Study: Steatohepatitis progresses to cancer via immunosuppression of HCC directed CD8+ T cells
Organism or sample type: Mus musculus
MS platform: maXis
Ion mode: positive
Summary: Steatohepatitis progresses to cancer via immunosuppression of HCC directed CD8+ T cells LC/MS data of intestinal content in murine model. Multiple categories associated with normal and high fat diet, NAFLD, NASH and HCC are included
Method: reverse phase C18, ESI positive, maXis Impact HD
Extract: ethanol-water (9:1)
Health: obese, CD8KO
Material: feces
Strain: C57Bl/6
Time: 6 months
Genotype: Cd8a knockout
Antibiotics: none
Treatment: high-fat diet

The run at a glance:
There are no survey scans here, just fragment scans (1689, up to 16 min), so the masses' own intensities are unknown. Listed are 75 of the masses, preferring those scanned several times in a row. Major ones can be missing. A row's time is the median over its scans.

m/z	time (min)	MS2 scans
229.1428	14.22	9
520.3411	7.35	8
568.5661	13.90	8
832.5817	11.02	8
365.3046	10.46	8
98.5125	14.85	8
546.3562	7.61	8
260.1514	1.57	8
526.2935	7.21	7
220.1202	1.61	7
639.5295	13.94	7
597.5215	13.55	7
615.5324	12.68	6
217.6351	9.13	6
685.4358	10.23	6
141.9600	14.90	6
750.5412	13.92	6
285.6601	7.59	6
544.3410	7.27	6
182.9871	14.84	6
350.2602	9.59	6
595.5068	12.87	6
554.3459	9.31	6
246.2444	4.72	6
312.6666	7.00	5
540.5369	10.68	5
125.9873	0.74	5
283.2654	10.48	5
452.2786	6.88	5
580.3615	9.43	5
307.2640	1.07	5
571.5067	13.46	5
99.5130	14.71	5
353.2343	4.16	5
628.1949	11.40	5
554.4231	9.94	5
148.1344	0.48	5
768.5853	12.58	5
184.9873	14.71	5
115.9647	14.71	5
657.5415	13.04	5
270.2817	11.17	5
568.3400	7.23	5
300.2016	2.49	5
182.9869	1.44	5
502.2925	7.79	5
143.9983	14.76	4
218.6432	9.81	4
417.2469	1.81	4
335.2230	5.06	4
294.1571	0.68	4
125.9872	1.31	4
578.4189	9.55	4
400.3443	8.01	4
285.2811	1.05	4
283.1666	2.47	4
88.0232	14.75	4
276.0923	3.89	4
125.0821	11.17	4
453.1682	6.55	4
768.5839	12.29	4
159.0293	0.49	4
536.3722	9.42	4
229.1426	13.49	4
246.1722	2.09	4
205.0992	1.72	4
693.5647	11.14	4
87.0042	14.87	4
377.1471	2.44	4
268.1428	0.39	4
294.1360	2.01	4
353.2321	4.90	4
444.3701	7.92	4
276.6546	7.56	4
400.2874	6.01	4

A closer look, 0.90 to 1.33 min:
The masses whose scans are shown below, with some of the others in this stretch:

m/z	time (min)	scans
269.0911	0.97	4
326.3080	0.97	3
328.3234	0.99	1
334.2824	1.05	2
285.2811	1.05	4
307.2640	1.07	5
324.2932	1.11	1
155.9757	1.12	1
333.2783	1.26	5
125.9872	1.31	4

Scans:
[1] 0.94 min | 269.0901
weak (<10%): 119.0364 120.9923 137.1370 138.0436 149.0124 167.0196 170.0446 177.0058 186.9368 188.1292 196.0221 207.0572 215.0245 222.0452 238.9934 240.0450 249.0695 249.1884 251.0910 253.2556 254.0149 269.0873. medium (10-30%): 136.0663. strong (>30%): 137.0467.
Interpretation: Losses from the precursor: C5H8O4 to 137.0467. Likely Inosine, O=c1nc[nH]c2c1ncn2C1OC(CO)C(O)C1O (C10H12N4O5, [M+H]+). (p = 0.85). Likely class: Purine nucleosides. This scan alone may not settle the call.
Ranked candidates for C10H12N4O5 [M+H]+:
0.85 Inosine, O=c1nc[nH]c2c1ncn2C1OC(CO)C(O)C1O
0.15 not listed

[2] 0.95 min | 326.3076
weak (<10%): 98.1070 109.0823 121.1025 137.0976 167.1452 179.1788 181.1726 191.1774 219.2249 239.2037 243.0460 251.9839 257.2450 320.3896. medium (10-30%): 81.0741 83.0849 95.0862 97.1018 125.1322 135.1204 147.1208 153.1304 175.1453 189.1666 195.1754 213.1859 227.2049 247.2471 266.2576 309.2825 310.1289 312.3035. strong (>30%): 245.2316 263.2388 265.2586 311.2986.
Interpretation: Losses from the precursor: NH3 to 309.2825. Ion formula C20H40NO2+; adduct and structure open. This scan alone may not settle the call. Much of the strong signal is not assigned to this ion.

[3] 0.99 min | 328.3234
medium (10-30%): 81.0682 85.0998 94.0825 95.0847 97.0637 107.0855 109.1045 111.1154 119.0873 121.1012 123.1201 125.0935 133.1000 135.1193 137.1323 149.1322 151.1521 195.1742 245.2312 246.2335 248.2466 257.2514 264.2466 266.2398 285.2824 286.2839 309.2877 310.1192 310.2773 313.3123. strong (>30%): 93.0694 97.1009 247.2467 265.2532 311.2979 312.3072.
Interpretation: Losses from the precursor: NH3 to 311.2979. Assigned ions: 311.2979 C20H39O2+, 265.2532 C18H33O+. Ion formula probably C20H42NO2+. (p = 0.72).
Ranked candidates for C20H38O2 [M+NH4]+:
0.11 oleyl acetate, CCCCCCCCC=CCCCCCCCCOC(C)=O
0.06 Vaccenyl acetate, CCCCCCC=CCCCCCCCCCCOC(C)=O
0.83 not listed

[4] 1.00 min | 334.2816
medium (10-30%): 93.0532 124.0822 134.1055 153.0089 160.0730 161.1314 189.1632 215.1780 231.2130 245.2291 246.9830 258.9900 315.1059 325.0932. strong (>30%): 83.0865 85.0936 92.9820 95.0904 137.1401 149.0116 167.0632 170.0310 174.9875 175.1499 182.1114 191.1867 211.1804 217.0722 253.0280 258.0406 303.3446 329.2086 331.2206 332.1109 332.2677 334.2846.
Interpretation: Small ions: 83.0865 C6H11+. No confident formula. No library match.

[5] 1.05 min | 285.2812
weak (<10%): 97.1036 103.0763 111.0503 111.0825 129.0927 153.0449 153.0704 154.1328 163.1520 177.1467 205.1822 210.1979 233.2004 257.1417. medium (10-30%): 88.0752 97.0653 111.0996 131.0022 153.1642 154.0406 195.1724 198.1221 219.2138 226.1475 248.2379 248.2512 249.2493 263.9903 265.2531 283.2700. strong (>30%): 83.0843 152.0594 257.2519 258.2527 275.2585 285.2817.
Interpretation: Losses from the precursor: C2H4 to 257.2519. Ion formula C18H37O2+; adduct and structure open. This scan alone may not settle the call.

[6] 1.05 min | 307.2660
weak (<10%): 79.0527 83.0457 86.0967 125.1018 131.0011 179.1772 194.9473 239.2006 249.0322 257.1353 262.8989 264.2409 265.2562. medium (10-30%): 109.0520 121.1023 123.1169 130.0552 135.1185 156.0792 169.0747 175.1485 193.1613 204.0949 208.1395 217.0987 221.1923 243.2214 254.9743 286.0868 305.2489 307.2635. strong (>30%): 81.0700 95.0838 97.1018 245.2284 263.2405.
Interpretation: Fragment formulas: 263.2405 C18H31O+, 245.2284 C18H29+, 135.1185 C10H15+, 123.1169 C9H15+, 97.1018 C7H13+, 81.0700 C6H9+. Ion formula probably C20H35O2+. (p = 0.79)

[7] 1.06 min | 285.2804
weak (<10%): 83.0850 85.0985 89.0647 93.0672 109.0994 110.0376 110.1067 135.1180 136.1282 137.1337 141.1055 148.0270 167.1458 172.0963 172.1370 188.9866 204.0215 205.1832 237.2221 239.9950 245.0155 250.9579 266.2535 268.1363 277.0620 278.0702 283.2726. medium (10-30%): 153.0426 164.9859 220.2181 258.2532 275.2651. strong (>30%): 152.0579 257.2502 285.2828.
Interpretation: Losses from the precursor: C2H4 to 257.2502. Ion C18H37O2+, likely [M+H]+ of C18H36O2; structure open. (p = 0.85). Likely class: Fatty Acyls.
Ranked candidates for C18H36O2 [M+H]+:
0.26 ethyl hexadecanoate, CCCCCCCCCCCCCCCC(=O)OCC
0.11 stearic acid, CCCCCCCCCCCCCCCCCC(=O)O
0.63 not listed

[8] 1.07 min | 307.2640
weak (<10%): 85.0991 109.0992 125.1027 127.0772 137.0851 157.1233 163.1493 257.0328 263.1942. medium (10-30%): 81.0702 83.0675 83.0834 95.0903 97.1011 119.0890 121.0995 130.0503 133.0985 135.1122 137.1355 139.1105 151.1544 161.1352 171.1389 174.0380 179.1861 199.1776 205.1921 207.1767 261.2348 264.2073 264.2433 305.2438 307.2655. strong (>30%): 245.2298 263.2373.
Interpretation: Elutes with scan 7, and together they fit one molecule, C18H36O2, as [M+H]+ there and [M+Na]+ here. That would make the ion C18H36NaO2+.

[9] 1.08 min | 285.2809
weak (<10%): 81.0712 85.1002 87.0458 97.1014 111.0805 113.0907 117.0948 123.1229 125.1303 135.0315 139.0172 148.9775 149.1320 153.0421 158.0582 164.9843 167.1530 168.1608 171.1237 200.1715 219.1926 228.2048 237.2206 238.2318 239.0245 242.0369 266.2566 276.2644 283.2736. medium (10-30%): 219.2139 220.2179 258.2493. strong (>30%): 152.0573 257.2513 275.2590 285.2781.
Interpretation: Losses from the precursor: C2H4 to 257.2513. Assigned ions: 257.2513 C16H33O2+, 219.2139 C16H27+. Ion formula C18H37O2+; adduct and structure open.

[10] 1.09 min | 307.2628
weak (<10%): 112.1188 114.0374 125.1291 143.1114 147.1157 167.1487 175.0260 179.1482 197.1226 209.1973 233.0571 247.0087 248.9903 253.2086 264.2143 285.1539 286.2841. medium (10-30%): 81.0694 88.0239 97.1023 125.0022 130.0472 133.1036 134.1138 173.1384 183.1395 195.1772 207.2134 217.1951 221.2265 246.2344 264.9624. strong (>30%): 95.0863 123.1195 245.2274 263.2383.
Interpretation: Appears at about the same time as scan 7, and the two masses fit one molecule, C18H36O2, as [M+H]+ there and [M+Na]+ here. The ion is then C18H36NaO2+.

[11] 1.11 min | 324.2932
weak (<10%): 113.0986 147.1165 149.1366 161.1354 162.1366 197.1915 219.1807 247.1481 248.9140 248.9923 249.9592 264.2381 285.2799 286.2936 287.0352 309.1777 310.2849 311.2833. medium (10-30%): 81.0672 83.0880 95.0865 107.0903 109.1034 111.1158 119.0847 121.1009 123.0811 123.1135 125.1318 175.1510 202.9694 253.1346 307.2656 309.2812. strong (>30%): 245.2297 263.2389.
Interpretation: Losses from the precursor: NH3 to 307.2656. Ion formula probably C20H38NO2+. The call may need more than this one scan. (p = 0.54)

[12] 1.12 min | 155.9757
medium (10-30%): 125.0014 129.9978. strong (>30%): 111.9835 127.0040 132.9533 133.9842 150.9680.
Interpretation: Likely inorganic or metal-containing ion. This scan alone may not settle the call. (p = 0.60)

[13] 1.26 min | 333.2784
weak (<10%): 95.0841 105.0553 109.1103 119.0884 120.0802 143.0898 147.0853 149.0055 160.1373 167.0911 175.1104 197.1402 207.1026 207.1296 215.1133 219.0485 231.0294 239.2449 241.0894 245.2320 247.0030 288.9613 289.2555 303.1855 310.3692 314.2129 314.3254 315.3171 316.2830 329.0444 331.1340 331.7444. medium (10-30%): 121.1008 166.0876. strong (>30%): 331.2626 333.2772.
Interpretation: Ion formula C20H38NaO2+; adduct and structure open. This ion alone may not settle the call.

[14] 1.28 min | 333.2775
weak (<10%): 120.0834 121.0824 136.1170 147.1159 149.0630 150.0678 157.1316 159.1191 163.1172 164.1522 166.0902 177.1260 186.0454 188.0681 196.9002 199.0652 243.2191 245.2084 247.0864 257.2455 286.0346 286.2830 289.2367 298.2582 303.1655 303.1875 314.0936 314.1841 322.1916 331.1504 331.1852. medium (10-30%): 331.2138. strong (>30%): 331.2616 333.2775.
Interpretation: Ion formula C20H38NaO2+; adduct and structure open. This ion alone may not settle the call.

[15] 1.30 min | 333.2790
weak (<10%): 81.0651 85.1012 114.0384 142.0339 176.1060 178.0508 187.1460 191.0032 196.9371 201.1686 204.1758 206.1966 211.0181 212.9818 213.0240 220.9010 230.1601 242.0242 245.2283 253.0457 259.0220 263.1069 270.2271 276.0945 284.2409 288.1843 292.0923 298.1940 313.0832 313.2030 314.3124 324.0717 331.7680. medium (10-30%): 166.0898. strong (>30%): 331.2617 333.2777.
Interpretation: Ion formula C20H38NaO2+; adduct and structure open. This ion alone may not settle the call.

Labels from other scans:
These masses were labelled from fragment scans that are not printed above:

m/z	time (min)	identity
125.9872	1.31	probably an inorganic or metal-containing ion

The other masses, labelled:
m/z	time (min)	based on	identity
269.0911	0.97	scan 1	likely Inosine, C10H12N4O5 [M+H]+
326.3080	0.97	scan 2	probably C20H40NO2+ (the spectrum may be mixed)
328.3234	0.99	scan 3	tentatively C20H42NO2+
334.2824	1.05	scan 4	unlabelled
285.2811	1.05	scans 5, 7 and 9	probably C18H36O2 [M+H]+
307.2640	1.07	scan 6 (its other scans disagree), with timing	tentatively C20H35O2+, though it may just be [M+Na]+ of the molecule that gives 285.2811 (C18H36O2)
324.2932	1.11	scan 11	tentatively C20H38NO2+
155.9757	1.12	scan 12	probably an inorganic or metal-containing ion
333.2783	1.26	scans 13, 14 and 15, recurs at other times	probably C20H38NaO2+ (perhaps background, or a peak's tail)